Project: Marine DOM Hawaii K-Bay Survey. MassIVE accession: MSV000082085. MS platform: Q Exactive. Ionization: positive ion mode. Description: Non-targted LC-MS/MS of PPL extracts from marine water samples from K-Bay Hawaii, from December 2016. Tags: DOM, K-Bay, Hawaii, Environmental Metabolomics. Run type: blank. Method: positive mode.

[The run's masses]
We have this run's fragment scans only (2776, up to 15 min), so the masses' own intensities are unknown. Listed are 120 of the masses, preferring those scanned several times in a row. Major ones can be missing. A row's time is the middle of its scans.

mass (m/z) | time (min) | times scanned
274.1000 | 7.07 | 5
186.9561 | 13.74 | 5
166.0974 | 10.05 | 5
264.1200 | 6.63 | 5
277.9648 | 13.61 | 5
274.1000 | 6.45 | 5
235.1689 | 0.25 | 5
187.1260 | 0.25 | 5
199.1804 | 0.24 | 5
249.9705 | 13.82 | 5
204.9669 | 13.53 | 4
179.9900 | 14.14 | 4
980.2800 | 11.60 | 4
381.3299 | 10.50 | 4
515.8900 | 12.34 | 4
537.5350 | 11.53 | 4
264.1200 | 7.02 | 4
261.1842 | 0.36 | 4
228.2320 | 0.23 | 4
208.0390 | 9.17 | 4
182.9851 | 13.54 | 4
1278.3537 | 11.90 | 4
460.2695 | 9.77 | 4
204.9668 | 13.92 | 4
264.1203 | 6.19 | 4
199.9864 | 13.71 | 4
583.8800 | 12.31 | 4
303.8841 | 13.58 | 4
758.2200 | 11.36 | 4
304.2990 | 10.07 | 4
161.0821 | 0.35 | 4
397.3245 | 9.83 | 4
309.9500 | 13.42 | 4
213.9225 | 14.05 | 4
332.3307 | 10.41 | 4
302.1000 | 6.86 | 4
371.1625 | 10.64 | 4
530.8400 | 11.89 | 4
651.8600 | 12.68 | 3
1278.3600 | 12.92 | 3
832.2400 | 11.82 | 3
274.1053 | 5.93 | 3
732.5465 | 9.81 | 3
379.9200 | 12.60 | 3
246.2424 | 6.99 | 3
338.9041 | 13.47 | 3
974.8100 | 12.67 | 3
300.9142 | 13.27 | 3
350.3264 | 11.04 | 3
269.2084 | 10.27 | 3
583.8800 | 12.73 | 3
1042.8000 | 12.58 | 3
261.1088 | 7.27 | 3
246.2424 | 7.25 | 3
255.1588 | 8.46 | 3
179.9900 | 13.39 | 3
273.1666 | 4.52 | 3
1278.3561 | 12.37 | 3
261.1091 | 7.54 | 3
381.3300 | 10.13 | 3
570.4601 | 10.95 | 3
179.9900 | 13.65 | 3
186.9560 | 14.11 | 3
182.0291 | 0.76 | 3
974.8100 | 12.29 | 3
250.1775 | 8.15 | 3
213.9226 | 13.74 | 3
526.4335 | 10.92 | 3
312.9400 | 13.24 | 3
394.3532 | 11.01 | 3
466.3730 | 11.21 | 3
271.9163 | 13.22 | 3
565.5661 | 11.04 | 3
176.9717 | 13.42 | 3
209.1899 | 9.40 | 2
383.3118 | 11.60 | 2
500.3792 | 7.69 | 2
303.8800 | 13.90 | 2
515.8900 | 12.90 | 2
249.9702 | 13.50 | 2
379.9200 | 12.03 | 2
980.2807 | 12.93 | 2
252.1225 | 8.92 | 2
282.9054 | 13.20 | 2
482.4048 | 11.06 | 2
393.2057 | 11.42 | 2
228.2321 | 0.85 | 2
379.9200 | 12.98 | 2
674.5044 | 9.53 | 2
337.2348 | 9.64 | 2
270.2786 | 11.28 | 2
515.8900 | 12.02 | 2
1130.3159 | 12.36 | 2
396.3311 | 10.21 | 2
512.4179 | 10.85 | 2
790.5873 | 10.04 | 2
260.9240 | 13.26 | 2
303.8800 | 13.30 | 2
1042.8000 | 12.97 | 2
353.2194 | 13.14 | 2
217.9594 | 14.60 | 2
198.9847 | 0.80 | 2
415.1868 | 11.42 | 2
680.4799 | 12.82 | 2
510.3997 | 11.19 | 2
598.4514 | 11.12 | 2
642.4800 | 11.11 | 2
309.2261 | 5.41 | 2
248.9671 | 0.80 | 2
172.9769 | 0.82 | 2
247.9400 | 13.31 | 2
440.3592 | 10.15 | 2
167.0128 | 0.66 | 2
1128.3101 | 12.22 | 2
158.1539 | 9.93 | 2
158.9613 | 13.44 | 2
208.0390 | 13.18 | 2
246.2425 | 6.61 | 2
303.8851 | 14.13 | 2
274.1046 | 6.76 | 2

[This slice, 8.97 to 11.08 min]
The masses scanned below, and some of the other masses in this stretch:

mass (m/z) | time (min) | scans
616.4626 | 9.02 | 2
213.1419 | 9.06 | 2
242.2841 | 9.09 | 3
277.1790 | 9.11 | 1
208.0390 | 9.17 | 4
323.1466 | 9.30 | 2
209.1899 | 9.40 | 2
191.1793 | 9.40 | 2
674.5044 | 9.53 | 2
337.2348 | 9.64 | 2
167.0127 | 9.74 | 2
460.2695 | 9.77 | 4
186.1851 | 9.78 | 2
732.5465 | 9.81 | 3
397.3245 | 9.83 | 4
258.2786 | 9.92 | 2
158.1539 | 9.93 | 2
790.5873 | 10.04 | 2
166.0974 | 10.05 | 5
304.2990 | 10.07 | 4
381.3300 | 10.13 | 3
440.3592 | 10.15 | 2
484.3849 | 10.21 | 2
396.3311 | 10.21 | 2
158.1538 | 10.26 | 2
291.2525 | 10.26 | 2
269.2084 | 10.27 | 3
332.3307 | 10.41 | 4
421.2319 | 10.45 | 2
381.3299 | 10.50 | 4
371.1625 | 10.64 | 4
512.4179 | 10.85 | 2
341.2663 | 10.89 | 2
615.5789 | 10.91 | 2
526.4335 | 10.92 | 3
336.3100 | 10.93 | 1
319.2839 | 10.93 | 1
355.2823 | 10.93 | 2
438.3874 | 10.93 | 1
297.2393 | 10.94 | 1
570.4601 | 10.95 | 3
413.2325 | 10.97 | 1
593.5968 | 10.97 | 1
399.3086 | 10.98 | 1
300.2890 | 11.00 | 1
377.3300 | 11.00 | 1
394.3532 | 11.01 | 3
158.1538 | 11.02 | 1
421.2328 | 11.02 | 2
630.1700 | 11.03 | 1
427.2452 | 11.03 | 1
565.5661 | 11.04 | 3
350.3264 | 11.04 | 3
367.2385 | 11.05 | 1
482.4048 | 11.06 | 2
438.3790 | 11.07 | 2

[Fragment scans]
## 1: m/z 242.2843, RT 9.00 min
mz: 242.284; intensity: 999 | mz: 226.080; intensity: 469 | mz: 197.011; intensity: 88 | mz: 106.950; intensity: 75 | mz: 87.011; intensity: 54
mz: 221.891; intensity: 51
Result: Composition C16H36N+; not identified further.

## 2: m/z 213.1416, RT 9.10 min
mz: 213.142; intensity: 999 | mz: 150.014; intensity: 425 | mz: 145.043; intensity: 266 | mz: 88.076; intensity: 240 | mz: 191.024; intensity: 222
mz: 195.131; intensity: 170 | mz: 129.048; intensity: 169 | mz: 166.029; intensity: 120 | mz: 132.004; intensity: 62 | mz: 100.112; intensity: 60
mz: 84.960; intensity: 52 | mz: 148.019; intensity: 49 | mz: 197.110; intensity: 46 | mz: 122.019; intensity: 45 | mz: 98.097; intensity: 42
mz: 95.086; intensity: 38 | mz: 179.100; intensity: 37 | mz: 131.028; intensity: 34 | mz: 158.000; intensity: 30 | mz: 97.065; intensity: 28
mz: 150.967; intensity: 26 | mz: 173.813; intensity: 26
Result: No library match. No formula scored well. Mass differences fit H2O to 195.131.

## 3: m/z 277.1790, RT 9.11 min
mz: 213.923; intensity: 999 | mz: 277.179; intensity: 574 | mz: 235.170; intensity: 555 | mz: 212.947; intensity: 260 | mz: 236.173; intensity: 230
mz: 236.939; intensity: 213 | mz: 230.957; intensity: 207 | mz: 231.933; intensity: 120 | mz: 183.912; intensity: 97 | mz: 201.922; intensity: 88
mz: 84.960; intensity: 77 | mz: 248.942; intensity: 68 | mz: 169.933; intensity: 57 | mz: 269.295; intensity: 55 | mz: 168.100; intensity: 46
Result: Composition C17H25O3+; not identified further. This scan alone may not settle the call. Much of the strong signal is not assigned to this ion.

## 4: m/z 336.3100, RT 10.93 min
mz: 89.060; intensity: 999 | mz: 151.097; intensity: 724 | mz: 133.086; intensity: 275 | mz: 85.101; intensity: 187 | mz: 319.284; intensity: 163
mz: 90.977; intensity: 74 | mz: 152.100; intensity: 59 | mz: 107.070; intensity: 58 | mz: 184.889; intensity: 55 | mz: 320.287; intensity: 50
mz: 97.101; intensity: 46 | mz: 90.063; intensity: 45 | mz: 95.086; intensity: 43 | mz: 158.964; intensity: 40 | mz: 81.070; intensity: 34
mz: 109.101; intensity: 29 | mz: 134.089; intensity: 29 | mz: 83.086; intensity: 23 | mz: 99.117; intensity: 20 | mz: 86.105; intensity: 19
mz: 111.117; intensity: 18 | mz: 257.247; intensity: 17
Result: [M+NH4]+ of C18H38O4; probably Triethylene Glycol Monododecyl Ether, CCCCCCCCCCCCOCCOCCOCCO or a near isomer. (p = 0.71).
Peaks: 85.101 = C6H13+; 95.086 = C7H11+; 97.101 = C7H13+; 107.070 = C4H11O3+; 151.097 = C6H15O4+; 319.284 = C18H39O4+ (loss of NH3)

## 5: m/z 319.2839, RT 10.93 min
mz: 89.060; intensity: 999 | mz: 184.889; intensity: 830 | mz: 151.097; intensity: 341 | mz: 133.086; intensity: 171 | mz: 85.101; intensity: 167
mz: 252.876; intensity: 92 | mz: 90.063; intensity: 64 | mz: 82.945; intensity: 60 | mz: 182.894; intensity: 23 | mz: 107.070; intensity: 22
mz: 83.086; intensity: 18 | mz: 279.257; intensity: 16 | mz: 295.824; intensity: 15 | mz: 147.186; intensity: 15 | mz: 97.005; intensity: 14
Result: Comes out with scan 4, and together they fit one molecule, C18H38O4, as [M+NH4]+ there and [M+H]+ here. Tentatively Triethylene Glycol Monododecyl Ether, CCCCCCCCCCCCOCCOCCOCCO or a related isomer (C18H38O4, [M+H]+). (p = 0.70). Class: Organooxygen compounds.
Peaks: 85.101 = C6H13+; 151.097 = C6H15O4+

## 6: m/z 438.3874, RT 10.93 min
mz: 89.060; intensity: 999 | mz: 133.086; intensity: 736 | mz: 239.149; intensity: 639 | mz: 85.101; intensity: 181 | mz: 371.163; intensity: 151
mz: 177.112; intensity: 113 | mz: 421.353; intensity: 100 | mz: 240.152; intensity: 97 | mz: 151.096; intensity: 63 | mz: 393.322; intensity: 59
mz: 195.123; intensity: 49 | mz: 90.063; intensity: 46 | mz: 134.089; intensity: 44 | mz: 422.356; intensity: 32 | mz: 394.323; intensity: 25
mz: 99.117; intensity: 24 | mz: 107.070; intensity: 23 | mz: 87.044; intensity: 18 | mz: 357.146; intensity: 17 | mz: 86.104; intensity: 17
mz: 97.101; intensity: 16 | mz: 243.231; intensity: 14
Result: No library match. No formula scored well.

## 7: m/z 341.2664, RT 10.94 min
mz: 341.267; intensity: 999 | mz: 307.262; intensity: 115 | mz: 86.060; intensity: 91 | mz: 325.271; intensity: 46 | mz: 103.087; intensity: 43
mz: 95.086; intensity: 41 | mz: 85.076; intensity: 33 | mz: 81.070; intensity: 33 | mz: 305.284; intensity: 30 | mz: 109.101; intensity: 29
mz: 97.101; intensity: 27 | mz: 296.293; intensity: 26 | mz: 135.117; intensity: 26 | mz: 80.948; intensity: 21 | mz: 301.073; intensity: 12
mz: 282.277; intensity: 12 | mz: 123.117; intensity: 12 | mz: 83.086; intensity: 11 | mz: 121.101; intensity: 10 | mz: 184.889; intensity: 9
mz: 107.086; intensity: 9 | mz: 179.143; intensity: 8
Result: Appears at about the same time as scan 4, and the two masses fit one molecule, C18H38O4, as [M+NH4]+ there and [M+Na]+ here. From this scan alone: Tentative composition C20H37O4+. This scan alone may not settle the call.

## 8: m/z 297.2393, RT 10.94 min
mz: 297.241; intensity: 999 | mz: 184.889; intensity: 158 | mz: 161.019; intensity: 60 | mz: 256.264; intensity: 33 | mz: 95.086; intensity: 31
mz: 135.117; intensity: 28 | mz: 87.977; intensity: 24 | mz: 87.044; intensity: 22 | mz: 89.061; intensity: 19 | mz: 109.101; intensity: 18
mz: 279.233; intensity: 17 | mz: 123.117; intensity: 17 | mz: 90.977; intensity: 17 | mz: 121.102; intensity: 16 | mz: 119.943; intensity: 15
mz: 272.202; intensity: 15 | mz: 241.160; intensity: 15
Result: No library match. No formula scored well.

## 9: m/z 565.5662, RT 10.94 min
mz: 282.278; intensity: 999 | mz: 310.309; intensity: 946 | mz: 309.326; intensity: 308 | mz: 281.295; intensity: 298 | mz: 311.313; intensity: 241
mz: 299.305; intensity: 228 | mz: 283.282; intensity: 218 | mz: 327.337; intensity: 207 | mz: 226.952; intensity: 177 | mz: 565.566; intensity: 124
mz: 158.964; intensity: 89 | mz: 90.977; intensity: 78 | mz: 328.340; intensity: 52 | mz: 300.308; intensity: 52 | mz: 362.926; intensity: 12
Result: [M+H]+ of C36H72N2O2; probably N-[2-(hexadecanoylamino)ethyl]octadecanamide, CCCCCCCCCCCCCCCCCC(=O)NCCNC(=O)CCCCCCCCCCCCCCC or a near isomer. (p = 0.73). Class: Fatty Acyls.
Peaks: 281.295 = C18H37N2+; 282.278 = C18H36NO+; 299.305 = C18H39N2O+; 309.326 = C20H41N2+; 310.309 = C20H40NO+; 327.337 = C20H43N2O+; 565.566 = precursor

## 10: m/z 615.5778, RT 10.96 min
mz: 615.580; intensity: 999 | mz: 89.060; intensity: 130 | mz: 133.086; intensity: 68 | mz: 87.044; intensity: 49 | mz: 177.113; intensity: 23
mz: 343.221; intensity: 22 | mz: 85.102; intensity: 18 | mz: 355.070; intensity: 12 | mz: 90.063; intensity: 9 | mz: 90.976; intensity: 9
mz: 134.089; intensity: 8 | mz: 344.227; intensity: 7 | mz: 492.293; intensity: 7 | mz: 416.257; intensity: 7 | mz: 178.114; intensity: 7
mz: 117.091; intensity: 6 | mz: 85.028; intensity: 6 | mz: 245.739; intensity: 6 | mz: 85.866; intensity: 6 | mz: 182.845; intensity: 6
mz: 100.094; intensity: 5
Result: [M+Na]+ of C38H76N2O2; probably CCCCCCCCCCCCCCCCCC(=O)NCCNC(=O)CCCCCCCCCCCCCCCCC or a near isomer. This ion alone may not settle the call. (p = 0.71).
Peaks: 85.028 = C4H5O2+; 85.102 = C6H13+; 87.044 = C4H7O2+; 117.091 = C6H13O2+; 615.580 = precursor

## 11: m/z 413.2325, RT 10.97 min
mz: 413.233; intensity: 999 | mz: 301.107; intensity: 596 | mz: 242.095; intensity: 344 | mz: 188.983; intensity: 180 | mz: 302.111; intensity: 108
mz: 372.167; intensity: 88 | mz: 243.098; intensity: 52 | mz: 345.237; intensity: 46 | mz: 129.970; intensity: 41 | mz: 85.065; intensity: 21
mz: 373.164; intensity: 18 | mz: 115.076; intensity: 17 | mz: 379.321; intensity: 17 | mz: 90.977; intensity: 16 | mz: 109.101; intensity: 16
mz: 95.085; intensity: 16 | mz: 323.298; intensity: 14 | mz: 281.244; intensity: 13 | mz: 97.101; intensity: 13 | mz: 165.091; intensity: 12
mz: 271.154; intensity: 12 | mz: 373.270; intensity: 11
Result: C20H38NaO5S+; most likely C20H38O5S as [M+Na]+. No structure assigned. (p = 0.71).
Peaks: 188.983 = C4H6NaO5S+; 301.107 = C12H22NaO5S+; 413.233 = precursor
Candidates for C20H38O5S [M+Na]+, with the chance of each: CCCCC(CC)COC(=O)CS(=O)CC(=O)OCC(CC)CCCC (in silico) (0.11); not listed (0.89)

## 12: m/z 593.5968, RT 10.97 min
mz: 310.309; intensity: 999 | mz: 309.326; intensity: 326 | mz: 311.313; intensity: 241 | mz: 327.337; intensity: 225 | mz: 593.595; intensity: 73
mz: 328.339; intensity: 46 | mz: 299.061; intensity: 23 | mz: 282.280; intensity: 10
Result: Elutes with scan 10, and the two masses fit one molecule, C38H76N2O2, as [M+Na]+ there and [M+H]+ here. Tentatively CCCCCCCCCCCCCCCCCC(=O)NCCNC(=O)CCCCCCCCCCCCCCCCC or a related isomer (C38H76N2O2, [M+H]+). (p = 0.52).
Peaks: 309.326 = C20H41N2+; 310.309 = C20H40NO+; 327.337 = C20H43N2O+; 593.595 = precursor
Candidates for C38H76N2O2 [M+H]+, with the chance of each: CCCCCCCCCCCCCCCCCC(=O)NCCNC(=O)CCCCCCCCCCCCCCCCC (0.44); not listed (0.56)

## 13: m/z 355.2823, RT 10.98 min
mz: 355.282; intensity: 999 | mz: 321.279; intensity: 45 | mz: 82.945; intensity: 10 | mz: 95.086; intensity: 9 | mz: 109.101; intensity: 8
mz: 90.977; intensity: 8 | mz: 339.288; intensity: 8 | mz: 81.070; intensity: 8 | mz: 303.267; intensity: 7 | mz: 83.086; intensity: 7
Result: Composition C19H40NaO4+; not identified further. This ion alone may not settle the call.

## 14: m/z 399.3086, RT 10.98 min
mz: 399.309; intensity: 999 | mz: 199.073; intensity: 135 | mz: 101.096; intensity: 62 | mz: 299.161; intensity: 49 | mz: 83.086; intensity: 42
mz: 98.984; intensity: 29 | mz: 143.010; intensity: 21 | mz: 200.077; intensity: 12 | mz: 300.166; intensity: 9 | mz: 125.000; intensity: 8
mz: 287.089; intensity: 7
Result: Composition C21H44NaO5+; not identified further. This ion alone may not settle the call.

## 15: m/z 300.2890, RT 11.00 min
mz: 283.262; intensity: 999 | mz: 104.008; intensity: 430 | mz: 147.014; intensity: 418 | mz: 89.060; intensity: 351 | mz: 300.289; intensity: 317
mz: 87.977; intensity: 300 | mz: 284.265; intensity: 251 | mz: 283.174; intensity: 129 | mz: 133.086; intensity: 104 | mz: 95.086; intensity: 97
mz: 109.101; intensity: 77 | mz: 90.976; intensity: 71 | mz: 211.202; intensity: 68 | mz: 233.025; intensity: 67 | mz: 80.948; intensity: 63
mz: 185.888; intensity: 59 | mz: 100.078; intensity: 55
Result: Composition C18H38NO2+; not identified further. Possibly formed in the source.

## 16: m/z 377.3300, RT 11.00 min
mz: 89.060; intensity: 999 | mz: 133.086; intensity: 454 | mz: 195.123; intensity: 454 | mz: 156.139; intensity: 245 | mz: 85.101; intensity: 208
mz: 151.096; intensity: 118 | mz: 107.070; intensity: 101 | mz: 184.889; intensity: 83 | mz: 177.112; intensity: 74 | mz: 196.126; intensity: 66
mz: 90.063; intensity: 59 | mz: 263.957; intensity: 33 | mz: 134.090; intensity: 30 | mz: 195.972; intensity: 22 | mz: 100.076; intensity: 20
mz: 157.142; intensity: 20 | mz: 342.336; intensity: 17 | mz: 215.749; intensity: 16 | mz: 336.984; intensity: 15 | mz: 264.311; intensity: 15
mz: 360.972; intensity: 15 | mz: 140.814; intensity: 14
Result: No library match. No formula scored well.

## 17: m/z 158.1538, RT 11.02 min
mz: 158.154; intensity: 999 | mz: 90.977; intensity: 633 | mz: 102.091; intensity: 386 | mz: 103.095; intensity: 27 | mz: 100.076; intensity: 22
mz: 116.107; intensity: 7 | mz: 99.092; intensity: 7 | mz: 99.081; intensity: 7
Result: C9H20NO+; most likely C9H19NO as [M+H]+. No structure assigned.

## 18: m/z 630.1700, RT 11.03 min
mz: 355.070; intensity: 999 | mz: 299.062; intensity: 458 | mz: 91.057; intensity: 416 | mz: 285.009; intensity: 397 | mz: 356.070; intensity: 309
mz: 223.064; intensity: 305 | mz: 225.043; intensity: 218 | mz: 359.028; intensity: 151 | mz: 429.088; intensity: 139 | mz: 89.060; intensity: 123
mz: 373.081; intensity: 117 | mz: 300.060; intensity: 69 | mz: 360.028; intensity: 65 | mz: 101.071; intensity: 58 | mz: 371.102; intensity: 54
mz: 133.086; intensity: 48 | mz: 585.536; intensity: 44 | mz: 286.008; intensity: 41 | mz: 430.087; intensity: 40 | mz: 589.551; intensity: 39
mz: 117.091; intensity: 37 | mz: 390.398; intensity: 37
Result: Likely siloxane background ion. (p = 0.95)

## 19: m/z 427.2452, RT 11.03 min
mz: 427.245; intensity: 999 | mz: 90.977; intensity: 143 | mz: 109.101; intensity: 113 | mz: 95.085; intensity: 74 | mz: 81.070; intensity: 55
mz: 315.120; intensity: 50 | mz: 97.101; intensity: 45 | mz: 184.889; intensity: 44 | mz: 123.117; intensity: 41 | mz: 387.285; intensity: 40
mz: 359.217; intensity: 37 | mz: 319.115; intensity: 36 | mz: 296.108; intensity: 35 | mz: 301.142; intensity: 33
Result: C24H36NaO5+; most likely C24H36O5 as [M+Na]+. No structure assigned. This scan alone may not settle the call. (p = 0.91).
Peaks: 81.070 = C6H9+; 95.085 = C7H11+; 97.101 = C7H13+; 109.101 = C8H13+; 123.117 = C9H15+; 315.120 = C16H20NaO5+; 359.217 = C20H32NaO4+ (loss of C4H4O); 427.245 = precursor
Candidates for C24H36O5 [M+Na]+, with the chance of each: CCCCC(CC)COC(=O)c1ccccc1C(=O)OCC(CC)CCC(C)=O (in silico) (0.08); 2-O-octanoyl 1-O-octyl benzene-1,2-dicarboxylate, CCCCCCCCOC(=O)c1ccccc1C(=O)OC(=O)CCCCCCC (0.04); not listed (0.88)

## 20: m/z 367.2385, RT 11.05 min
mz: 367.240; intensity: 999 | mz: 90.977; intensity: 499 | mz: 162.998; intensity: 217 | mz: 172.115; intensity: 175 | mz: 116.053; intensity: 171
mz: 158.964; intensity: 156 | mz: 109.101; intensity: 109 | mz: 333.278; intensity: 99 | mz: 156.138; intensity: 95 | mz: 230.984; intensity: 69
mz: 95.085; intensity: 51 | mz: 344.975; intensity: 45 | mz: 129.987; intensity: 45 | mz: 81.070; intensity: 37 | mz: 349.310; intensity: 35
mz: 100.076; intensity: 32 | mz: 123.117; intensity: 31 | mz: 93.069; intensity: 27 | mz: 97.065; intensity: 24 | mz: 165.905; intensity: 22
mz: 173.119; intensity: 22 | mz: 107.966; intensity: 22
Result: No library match. No formula scored well.

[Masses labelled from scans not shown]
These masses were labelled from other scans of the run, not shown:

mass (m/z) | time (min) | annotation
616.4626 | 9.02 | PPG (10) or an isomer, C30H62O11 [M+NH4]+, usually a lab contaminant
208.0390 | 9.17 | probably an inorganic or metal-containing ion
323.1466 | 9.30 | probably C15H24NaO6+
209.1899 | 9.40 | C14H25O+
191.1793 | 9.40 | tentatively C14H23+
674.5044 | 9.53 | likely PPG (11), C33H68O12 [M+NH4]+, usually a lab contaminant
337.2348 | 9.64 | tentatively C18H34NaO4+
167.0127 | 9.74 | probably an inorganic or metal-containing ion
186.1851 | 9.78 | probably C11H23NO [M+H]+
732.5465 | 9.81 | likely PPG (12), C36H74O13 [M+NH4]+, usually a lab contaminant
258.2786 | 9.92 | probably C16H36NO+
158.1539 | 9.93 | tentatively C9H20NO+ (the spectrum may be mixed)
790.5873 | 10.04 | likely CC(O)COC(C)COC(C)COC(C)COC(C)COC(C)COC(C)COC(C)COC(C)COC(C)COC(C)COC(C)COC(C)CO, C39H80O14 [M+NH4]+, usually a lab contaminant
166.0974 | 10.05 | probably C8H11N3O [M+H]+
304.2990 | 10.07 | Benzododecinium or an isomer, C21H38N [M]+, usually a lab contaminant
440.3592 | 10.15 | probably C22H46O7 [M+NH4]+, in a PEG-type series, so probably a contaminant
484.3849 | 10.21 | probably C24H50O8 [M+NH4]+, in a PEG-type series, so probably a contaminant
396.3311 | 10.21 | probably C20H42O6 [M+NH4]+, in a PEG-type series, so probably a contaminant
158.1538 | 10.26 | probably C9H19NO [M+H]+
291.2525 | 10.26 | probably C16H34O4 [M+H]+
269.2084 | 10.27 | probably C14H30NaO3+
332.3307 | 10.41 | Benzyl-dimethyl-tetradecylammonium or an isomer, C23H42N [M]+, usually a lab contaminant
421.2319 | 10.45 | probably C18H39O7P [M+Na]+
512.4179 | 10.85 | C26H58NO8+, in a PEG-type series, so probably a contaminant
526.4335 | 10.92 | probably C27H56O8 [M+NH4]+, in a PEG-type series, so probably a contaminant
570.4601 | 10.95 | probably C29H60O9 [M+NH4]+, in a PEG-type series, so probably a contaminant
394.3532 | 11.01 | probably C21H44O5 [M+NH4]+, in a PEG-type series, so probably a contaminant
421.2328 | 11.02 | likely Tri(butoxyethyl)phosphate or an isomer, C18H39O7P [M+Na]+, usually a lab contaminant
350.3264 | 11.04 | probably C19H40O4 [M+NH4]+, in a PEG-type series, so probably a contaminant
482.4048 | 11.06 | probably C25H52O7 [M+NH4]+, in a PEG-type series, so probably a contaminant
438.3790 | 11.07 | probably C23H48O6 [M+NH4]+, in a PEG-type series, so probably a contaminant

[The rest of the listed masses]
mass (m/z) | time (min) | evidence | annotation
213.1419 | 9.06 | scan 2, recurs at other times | no label (perhaps background, or a peak's tail)
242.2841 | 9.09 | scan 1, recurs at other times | probably C16H36N+ (perhaps background, or a peak's tail)
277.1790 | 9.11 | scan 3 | probably C17H25O3+ (the spectrum may be mixed)
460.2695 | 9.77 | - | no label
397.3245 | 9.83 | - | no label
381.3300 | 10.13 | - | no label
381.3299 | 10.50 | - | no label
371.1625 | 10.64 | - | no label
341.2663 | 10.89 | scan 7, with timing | tentatively C20H37O4+, though it may just be [M+Na]+ of the molecule that gives 336.3100 (likely Triethylene Glycol Monododecyl Ether or an isomer), usually a lab contaminant
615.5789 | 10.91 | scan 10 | likely CCCCCCCCCCCCCCCCCC(=O)NCCNC(=O)CCCCCCCCCCCCCCCCC or an isomer, C38H76N2O2 [M+Na]+, usually a lab contaminant
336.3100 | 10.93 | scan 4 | likely Triethylene Glycol Monododecyl Ether or an isomer, C18H38O4 [M+NH4]+, usually a lab contaminant
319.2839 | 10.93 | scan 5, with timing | probably [M+H]+ of the molecule that gives 336.3100 (likely Triethylene Glycol Monododecyl Ether or an isomer), usually a lab contaminant
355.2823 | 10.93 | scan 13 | probably C19H40NaO4+
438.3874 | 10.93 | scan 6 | no label
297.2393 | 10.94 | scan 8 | no label
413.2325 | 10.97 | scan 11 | probably C20H38O5S [M+Na]+
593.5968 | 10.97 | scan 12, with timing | probably [M+H]+ of the molecule that gives 615.5789 (C38H76N2O2), usually a lab contaminant
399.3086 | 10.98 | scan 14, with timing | probably [M+Na]+ of the molecule that gives 394.3532 (C21H44O5), in a PEG-type series, so probably a contaminant
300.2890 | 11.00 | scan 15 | probably C18H38NO2+
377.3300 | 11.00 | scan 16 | no label
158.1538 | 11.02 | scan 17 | probably C9H19NO [M+H]+
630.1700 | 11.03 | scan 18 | probably a siloxane background ion
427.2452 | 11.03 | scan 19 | probably C24H36O5 [M+Na]+
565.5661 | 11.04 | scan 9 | likely N-[2-(hexadecanoylamino)ethyl]octadecanamide or an isomer, C36H72N2O2 [M+H]+, usually a lab contaminant
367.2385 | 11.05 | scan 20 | no label

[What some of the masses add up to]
- At 10.91 min, 2 masses probably come from one molecule, likely CCCCCCCCCCCCCCCCCC(=O)NCCNC(=O)CCCCCCCCCCCCCCCCC or an isomer (C38H76N2O2), usually a lab contaminant: 615.5789 [M+Na]+ and 593.5968 [M+H]+.
- At 10.93 min, 2 masses probably come from one molecule, likely Triethylene Glycol Monododecyl Ether or an isomer (C18H38O4), usually a lab contaminant: 336.3100 [M+NH4]+ and 319.2839 [M+H]+.
- At 11.01 min, 2 masses probably come from one molecule, C21H44O5, in a PEG-type series, so probably a contaminant: 394.3532 [M+NH4]+ and 399.3086 [M+Na]+.